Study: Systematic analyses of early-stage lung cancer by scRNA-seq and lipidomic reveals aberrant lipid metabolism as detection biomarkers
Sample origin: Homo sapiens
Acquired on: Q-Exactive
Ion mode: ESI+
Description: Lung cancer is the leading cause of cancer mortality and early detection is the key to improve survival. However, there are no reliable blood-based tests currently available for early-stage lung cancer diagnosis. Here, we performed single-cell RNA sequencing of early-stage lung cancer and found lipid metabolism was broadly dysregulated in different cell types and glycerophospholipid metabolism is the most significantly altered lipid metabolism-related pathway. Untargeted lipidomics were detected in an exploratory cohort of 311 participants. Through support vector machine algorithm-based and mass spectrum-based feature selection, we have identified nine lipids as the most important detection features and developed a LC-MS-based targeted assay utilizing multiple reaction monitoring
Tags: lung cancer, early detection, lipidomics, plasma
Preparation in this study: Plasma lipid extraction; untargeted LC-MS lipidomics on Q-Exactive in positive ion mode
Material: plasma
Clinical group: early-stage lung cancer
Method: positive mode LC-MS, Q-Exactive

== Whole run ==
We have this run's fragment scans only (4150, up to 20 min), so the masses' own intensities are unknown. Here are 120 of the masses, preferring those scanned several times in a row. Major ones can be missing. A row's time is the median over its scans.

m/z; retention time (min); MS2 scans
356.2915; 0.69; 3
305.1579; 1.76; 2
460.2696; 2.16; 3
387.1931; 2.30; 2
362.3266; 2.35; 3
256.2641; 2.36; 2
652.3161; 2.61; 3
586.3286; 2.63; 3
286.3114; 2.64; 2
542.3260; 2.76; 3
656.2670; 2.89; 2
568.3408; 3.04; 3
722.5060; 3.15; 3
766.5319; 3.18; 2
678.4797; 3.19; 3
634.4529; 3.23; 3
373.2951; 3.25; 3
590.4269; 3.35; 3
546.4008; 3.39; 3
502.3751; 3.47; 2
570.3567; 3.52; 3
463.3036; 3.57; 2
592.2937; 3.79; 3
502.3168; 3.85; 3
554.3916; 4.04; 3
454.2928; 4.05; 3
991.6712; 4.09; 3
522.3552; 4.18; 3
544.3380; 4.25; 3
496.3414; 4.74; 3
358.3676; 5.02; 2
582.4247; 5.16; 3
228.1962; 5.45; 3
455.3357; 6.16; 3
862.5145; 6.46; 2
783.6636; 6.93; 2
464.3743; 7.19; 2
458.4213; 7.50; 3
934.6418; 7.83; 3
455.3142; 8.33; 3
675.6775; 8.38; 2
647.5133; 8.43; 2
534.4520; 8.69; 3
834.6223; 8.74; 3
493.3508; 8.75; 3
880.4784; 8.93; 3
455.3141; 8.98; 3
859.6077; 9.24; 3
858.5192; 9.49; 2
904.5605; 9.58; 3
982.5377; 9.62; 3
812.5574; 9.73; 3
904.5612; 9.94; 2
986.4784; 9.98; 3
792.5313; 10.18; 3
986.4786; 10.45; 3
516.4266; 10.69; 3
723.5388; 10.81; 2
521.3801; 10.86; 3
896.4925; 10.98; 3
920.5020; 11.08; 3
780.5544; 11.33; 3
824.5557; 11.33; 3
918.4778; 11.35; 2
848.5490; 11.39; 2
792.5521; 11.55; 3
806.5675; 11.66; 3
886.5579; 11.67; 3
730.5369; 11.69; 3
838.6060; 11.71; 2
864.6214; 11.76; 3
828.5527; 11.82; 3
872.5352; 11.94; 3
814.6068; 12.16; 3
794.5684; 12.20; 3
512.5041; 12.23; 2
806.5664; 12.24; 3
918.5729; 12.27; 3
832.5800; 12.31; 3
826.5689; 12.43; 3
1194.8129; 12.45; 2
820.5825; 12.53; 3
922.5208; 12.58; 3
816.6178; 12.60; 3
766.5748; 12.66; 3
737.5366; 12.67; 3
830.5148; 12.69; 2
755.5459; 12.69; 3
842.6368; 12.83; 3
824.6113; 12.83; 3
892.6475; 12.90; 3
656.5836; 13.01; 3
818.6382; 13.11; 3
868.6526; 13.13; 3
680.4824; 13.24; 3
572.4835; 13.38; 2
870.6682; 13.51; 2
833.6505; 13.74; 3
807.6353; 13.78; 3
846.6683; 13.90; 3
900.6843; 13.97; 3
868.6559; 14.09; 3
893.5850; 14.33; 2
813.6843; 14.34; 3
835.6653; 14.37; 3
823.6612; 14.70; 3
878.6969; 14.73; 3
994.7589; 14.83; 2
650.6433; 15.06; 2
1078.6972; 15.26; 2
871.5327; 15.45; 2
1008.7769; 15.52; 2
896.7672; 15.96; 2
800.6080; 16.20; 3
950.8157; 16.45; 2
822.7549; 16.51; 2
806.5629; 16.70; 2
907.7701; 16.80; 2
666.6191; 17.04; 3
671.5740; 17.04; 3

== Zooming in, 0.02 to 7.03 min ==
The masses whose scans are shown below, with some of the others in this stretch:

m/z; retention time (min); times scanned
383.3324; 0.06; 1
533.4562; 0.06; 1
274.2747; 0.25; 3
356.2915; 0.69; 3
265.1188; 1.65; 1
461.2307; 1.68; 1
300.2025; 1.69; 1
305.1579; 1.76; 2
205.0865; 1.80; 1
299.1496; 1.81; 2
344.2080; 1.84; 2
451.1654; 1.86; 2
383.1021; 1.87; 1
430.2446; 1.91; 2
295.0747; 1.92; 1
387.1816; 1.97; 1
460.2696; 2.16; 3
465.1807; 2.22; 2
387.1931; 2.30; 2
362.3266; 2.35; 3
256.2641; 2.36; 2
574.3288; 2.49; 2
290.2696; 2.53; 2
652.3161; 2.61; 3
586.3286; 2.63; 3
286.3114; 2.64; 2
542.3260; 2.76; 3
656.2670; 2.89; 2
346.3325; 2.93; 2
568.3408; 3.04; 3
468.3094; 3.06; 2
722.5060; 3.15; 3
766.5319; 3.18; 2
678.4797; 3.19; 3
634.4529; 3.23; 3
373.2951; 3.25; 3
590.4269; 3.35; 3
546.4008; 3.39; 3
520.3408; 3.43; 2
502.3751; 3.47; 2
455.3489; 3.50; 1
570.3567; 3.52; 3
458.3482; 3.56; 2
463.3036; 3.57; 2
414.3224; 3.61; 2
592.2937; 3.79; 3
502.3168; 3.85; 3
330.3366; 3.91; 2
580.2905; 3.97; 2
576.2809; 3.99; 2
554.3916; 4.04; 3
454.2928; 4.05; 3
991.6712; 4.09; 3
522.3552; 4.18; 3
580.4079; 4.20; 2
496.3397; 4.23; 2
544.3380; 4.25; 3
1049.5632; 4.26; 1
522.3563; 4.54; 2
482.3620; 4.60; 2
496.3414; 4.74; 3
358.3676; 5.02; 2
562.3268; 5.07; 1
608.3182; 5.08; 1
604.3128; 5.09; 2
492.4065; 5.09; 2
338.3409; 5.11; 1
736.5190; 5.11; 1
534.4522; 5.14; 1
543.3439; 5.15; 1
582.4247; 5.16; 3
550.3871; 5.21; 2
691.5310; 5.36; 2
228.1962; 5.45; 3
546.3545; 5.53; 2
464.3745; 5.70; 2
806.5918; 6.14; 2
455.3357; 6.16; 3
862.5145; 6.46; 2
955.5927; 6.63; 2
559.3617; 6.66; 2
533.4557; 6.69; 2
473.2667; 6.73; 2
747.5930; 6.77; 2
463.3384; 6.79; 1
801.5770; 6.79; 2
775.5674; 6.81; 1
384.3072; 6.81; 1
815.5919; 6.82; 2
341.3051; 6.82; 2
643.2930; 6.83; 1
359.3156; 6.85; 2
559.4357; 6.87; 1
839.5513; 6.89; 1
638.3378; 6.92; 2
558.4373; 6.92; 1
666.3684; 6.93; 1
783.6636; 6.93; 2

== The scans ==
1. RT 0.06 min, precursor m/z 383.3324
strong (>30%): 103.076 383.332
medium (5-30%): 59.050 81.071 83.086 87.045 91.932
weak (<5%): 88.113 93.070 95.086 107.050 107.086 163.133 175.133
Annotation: Tentative composition C27H43O+. This spectrum alone may not be enough to confirm it.

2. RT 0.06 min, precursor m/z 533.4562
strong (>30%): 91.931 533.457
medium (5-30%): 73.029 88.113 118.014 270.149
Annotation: Ion formula C32H62NaO4+; adduct and structure open. This ion alone may not settle the call.

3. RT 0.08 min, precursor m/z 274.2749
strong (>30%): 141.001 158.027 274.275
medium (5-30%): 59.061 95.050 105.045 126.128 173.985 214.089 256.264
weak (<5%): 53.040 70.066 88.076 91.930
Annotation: Ion formula C16H36NO2+; adduct and structure open.

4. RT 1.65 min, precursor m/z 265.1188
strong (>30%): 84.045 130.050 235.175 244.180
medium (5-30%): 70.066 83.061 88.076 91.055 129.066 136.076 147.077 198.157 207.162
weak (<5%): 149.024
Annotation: Ion formula C13H17N2O4+; adduct and structure open. Confidence 1.00. Class: Carboxylic acids and derivatives. May be an in-source fragment.

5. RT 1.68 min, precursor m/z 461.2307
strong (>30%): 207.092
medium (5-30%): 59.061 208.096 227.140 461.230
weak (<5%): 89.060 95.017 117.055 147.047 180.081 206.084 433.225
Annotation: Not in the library, but it fragments like Pratosartan (CCCc1nc2c(n1Cc1ccc(-c3ccccc3-c3nn[nH]n3)cc1)C(=O)CCCC2) offset by +34.0055 = +H2O2. Ion C25H29N6O3+, neutral C25H28N6O3. The formula is firmer than the structure.

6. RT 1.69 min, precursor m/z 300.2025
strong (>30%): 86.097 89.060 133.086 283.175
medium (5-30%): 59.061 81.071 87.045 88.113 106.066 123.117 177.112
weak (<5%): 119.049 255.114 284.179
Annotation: Ion formula C12H30NO7+; adduct and structure open. Confidence 1.00. Class: Organooxygen compounds.

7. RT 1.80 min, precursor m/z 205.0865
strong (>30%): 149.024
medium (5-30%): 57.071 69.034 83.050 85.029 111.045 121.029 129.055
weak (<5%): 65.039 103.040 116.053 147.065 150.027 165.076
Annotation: Ion formula C12H13O3+; adduct and structure open. Confidence 1.00. Class: Benzene and substituted derivatives.

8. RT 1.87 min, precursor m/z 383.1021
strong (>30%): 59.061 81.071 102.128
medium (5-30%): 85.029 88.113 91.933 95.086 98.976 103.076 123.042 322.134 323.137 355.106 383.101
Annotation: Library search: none. Candidate ion formulas, none certain: C18H16ClN6O2+ 0.20; C15H19N4O6S+ 0.17. By mass alone: 102.128 C6H16N+, 88.113 C5H14N+, 85.029 C4H5O2+, 81.071 C6H9+, 59.061 C2H7N2+.

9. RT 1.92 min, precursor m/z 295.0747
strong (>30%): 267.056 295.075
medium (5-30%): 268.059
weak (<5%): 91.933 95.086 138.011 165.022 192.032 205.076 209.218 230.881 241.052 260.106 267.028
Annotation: Fragment formulas: 241.052 C14H10ClN2+, 205.076 C14H9N2+, 192.032 C9H7ClN3+, 165.022 C8H6ClN2+, 138.011 C7H5ClN+. Formula C16H11ClN4, ion [M+H]+. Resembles estazolam (Clc1ccc2c(c1)C(c1ccccc1)=NCc1nncn1-2) but not peak for peak; possibly an isomer. (Benzodiazepines)

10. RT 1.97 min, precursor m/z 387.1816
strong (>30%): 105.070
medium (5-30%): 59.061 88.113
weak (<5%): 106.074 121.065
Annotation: Assigned product ions: 121.065 C8H9O+, 105.070 C8H9+. C22H27O6+; most likely C22H26O6 as [M+H]+. No structure assigned. Confidence 0.89.
Possible structures for C22H26O6 [M+H]+ (probability):
Cc1ccc(C2OC3COC(c4ccc(C)cc4)OC3C(C(O)CO)O2)cc1 0.51
Cc1ccc(C2OCC(C3OC(c4ccc(C)cc4)OC3C(O)CO)O2)cc1 0.05
Cc1ccc(C2OCC(C(O)C(O)C3COC(c4ccc(C)cc4)O3)O2)cc1 0.04
none of these 0.40

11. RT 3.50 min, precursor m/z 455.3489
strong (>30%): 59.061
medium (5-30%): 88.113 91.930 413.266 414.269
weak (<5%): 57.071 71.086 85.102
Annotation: Ion formula C25H47N2O5+; adduct and structure open. This ion alone may not settle the call. Confidence 0.96.

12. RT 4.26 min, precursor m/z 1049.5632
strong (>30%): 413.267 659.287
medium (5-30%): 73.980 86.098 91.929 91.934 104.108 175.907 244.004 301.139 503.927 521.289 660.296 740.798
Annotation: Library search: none. No confident formula. By mass alone: 104.108 C5H14NO+, 86.098 C5H12N+.

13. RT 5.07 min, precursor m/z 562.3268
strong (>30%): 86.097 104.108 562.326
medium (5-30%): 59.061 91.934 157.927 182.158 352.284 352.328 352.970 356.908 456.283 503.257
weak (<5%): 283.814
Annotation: Assigned product ions: 503.257 C23H45KO7P+, 104.108 C5H14NO+, 86.097 C5H12N+. Tentatively the lipid LPC 18:0 (C26H54NO7P, [M+K]+). Confidence 0.55.

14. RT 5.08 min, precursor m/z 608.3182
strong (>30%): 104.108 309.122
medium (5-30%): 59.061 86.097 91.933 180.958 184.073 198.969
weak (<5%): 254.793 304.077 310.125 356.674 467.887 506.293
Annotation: Tentative composition C28H51NO11P+. Confidence 0.65.
Possible structures for C28H50NO11P [M+H]+ (probability):
2-(prostaglandin G2)-glycero-3-phosphocholine, CCCCCC(C=CC1C2CC(OO2)C1CC=CCCCC(=O)OC(CO)COP(=O)([O-])OCC[N+](C)(C)C)OO 0.25
CCCCCC(O)C=CC1C(O)CC(O)C1CC=CCC(=O)OC(COC(C)=O)COP(=O)([O-])OCC[N+](C)(C)C 0.06
CCCCCC(O)C=CC1C(O)CC(O)C1CC=CCC(=O)OCC(COP(=O)([O-])OCC[N+](C)(C)C)OC(C)=O 0.05
none of these 0.64

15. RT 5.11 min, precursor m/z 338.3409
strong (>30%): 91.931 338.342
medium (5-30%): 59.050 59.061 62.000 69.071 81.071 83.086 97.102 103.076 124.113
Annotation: Ion formula C22H44NO+; adduct and structure open.

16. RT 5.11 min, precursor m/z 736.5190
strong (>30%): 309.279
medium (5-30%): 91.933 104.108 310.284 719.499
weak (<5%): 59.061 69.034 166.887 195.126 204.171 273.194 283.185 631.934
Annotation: Tentative composition C38H74NO12+. Confidence 0.57.
Possible structures for C38H70O12 [M+NH4]+ (probability):
CCCCCCCCC=CCCCCCCCC(=O)OCCOCCOCCOCCOCCOCCOCCOC(=O)CCCCC(=O)O (in silico) 0.17
none of these 0.83

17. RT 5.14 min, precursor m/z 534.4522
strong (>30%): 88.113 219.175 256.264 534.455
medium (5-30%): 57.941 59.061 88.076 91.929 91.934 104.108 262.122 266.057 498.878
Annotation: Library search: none. Candidate ion formulas, none certain: C33H60NO4+ 0.82. By mass alone: 104.108 C5H14NO+, 88.113 C5H14N+, 88.076 C4H10NO+. Possible markers: 104.108 (choline).

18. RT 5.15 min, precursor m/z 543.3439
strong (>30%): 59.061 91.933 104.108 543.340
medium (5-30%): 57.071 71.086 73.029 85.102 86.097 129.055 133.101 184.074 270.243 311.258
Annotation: Ion formula C27H53NaO7P+; adduct and structure open. This ion alone may not settle the call. Some main peaks are unassigned, so the spectrum may be mixed.

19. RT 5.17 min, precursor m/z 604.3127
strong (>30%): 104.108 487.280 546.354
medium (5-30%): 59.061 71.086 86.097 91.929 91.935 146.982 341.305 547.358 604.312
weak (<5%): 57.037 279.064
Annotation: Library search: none. No confident formula. By mass alone: 104.108 C5H14NO+, 86.097 C5H12N+, 71.086 C5H11+, 59.061 C2H7N2+. Possible markers: 104.108 (choline), 86.097 (leucine or isoleucine immonium).

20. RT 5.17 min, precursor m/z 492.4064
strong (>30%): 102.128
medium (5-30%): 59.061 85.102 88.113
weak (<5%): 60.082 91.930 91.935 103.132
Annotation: Tentative composition C30H54NO4+. Confidence 0.65.

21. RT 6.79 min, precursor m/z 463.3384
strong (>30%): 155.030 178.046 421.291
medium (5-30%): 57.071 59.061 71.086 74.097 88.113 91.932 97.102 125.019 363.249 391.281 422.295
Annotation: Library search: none. No confident formula. Precursor loses C3H6 to 421.291. By mass alone: 88.113 C5H14N+, 74.097 C4H12N+, 71.086 C5H11+, 59.061 C2H7N2+, 57.071 C4H9+.

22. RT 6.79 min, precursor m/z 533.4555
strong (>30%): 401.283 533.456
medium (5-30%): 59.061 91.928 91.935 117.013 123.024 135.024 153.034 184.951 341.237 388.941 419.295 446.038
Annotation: Ion formula C32H62NaO4+; adduct and structure open. This ion alone may not settle the call.

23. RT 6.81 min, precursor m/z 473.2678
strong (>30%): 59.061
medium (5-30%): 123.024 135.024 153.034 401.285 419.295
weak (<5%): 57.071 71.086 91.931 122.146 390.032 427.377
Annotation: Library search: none. Candidate ion formulas, none certain: C27H38KN4O+ 0.77; C23H41N2O6S+ 0.11. The first would be C27H38N4O as [M+K]+. By mass alone: 59.061 C2H7N2+.

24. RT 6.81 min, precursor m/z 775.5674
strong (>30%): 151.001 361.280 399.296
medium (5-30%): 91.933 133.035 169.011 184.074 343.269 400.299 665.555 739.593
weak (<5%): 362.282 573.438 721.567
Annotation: Tentative composition C42H81NO9P+. What was isolated is the M+1 isotope of that ion. Confidence 0.50.

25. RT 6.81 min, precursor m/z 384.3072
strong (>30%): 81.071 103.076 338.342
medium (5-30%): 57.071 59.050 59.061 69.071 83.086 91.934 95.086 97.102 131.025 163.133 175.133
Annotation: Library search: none. No confident formula. By mass alone: 95.086 C7H11+, 83.086 C6H11+, 81.071 C6H9+, 69.071 C5H9+, 59.050 C3H7O+.

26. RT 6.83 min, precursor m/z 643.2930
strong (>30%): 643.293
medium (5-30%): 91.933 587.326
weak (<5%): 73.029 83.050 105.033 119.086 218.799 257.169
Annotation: Tentative composition C33H50NaO7P2+. This ion alone may not settle the call.

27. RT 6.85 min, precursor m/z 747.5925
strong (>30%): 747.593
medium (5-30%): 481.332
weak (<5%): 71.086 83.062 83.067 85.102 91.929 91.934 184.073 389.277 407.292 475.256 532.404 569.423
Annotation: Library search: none. No confident formula. By mass alone: 85.102 C6H13+, 83.062 C4H7N2+, 71.086 C5H11+.

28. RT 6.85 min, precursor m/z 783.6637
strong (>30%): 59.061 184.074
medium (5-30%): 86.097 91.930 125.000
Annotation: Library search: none. No confident formula. By mass alone: 86.097 C5H12N+, 59.061 C2H7N2+.

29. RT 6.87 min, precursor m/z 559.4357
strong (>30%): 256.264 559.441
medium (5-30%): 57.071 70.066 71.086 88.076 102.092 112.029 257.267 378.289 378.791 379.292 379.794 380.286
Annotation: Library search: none. No confident formula. By mass alone: 88.076 C4H10NO+, 71.086 C5H11+, 70.066 C4H8N+, 57.071 C4H9+.

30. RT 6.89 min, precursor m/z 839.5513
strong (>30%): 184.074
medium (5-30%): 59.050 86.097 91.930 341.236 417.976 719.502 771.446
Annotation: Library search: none. No confident formula. By mass alone: 86.097 C5H12N+, 59.050 C3H7O+.

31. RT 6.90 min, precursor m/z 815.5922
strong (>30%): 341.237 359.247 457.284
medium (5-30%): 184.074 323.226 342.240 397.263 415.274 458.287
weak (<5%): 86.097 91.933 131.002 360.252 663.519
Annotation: Tentative composition C44H84N2O9P+. This ion alone may not settle the call. Confidence 0.77.

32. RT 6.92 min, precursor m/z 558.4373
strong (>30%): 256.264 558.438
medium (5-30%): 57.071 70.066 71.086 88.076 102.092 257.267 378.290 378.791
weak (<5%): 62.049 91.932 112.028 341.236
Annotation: Tentative composition C31H60NO7+. Confidence 0.88. Class: Glycerolipids. A better scan would help confirm this.

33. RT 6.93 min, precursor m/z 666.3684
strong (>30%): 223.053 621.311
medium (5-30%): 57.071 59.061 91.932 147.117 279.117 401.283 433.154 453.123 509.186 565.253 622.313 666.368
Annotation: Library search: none. No confident formula. Precursor loses C2H7N to 621.311. By mass alone: 59.061 C2H7N2+, 57.071 C4H9+.

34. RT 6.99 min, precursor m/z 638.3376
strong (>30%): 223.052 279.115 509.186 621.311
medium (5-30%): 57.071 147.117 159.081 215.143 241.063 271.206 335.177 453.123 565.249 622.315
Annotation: [M+NH4]+ of C33H50O7P2; best candidate, uncertain: CC(C)(C)c1ccc(OP2OCC3(CO2)COP(=O)(Oc2ccc(C(C)(C)C)cc2C(C)(C)C)OC3)c(C(C)(C)C)c1. Confidence 0.55.
Possible structures for C33H50O7P2 [M+NH4]+ (probability):
CC(C)(C)c1ccc(OP2OCC3(CO2)COP(=O)(Oc2ccc(C(C)(C)C)cc2C(C)(C)C)OC3)c(C(C)(C)C)c1 0.55
none of these 0.45

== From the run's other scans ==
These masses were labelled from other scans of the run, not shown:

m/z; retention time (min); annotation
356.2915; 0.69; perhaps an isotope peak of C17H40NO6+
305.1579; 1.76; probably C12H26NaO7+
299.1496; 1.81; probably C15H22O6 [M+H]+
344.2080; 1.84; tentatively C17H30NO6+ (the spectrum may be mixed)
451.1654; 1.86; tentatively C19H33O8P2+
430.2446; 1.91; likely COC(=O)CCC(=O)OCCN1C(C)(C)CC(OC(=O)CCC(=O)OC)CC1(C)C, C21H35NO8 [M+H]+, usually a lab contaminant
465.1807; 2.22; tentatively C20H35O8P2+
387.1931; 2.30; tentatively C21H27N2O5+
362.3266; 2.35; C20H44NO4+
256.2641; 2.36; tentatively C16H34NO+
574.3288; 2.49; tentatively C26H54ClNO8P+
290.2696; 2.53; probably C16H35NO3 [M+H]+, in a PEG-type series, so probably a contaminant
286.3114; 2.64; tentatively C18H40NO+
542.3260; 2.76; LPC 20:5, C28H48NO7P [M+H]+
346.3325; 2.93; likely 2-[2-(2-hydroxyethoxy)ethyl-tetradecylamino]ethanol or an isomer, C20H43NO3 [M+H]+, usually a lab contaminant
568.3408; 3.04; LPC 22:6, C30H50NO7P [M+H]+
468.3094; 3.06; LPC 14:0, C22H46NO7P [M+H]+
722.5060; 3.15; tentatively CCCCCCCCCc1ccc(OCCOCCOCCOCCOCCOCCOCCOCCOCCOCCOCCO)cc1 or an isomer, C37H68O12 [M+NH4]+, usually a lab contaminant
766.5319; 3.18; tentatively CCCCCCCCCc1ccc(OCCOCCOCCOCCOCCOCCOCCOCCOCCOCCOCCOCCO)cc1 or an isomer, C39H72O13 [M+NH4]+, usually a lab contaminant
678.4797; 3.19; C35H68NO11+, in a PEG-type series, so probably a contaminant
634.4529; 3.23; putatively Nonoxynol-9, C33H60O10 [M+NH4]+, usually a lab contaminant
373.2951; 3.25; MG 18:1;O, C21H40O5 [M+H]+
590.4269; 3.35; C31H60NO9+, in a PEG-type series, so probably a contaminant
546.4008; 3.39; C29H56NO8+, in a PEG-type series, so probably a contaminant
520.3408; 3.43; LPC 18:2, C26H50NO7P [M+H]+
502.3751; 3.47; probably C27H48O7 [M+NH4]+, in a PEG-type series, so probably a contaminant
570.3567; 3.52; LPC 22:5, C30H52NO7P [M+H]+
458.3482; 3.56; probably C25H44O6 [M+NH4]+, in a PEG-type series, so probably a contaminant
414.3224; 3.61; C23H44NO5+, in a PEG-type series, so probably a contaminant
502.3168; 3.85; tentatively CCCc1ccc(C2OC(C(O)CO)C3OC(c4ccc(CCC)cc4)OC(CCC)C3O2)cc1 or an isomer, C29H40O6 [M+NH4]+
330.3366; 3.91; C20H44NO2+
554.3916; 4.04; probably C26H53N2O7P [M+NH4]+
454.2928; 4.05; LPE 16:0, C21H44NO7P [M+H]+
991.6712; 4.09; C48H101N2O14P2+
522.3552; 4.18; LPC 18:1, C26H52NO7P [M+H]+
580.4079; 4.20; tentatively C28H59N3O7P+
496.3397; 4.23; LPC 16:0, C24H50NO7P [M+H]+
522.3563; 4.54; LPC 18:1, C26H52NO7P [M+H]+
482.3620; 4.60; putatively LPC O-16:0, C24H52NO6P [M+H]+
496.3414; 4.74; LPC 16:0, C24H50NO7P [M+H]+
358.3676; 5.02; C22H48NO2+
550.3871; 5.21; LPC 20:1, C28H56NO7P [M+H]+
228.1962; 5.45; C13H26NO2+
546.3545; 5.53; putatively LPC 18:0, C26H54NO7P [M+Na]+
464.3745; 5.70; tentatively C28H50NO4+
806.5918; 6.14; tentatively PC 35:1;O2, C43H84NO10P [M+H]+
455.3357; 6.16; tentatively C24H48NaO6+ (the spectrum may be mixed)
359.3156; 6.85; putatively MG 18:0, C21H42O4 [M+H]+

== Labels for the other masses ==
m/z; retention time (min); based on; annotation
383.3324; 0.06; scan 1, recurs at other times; tentatively C27H43O+ (perhaps background, or a peak's tail)
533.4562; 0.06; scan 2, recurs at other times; probably C32H62NaO4+ (perhaps background, or a peak's tail)
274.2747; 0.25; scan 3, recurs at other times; probably C16H36NO2+ (perhaps background, or a peak's tail)
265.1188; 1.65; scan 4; C13H17N2O4+
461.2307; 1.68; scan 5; C25H29N6O3+
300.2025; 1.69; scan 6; C12H30NO7+
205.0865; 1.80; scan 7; C12H13O3+
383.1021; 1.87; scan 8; not assigned
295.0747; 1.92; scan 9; tentatively estazolam or an isomer, C16H11ClN4 [M+H]+
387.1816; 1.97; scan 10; probably C22H26O6 [M+H]+
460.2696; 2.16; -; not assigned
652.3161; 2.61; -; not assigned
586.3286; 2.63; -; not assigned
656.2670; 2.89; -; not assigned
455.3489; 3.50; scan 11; probably C25H47N2O5+
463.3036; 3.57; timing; probably [M+Na]+ of the molecule that gives 458.3482 (C25H44O6), in a PEG-type series, so probably a contaminant
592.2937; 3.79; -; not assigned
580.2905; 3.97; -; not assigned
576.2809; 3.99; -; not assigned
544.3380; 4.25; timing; probably [M+Na]+ of the molecule that gives 522.3552 (LPC 18:1)
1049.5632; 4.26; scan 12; not assigned
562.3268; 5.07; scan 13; tentatively LPC 18:0, C26H54NO7P [M+K]+
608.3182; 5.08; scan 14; tentatively C28H51NO11P+
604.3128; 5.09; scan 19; not assigned
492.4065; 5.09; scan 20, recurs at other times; tentatively C30H54NO4+ (perhaps background, or a peak's tail)
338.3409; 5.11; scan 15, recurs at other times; probably C22H44NO+ (perhaps background, or a peak's tail)
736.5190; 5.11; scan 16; tentatively C38H74NO12+
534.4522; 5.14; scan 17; not assigned
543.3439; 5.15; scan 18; probably C27H53NaO7P+ (the spectrum may be mixed)
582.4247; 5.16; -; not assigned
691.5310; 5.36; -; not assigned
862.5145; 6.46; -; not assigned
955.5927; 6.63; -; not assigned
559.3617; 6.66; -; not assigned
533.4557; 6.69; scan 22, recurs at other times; probably C32H62NaO4+ (perhaps background, or a peak's tail)
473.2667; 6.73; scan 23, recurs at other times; not assigned (perhaps background, or a peak's tail)
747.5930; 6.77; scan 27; not assigned
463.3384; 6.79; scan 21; not assigned
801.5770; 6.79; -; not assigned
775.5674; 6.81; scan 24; perhaps an isotope peak of C42H81NO9P+
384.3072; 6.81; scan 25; not assigned
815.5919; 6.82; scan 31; tentatively C44H84N2O9P+
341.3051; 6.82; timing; probably [M+H-H2O]+ of the molecule that gives 359.3156 (putatively MG 18:0)
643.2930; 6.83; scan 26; tentatively C33H50NaO7P2+
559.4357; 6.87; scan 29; not assigned
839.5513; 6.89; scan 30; not assigned
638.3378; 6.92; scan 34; tentatively CC(C)(C)c1ccc(OP2OCC3(CO2)COP(=O)(Oc2ccc(C(C)(C)C)cc2C(C)(C)C)OC3)c(C(C)(C)C)c1, C33H50O7P2 [M+NH4]+, usually a lab contaminant
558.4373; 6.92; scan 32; tentatively C31H60NO7+
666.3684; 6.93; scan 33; not assigned
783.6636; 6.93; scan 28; not assigned

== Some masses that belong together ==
- At 3.56 min, 2 masses probably come from one molecule, C25H44O6, in a PEG-type series, so probably a contaminant: 458.3482 [M+NH4]+ and 463.3036 [M+Na]+.
- At 4.18 min, 2 masses probably come from one molecule, LPC 18:1 (C26H52NO7P): 522.3552 [M+H]+ and 544.3380 [M+Na]+.
- At 6.85 min, 2 masses probably come from one molecule, putatively MG 18:0 (C21H42O4): 359.3156 [M+H]+ and 341.3051 [M+H-H2O]+.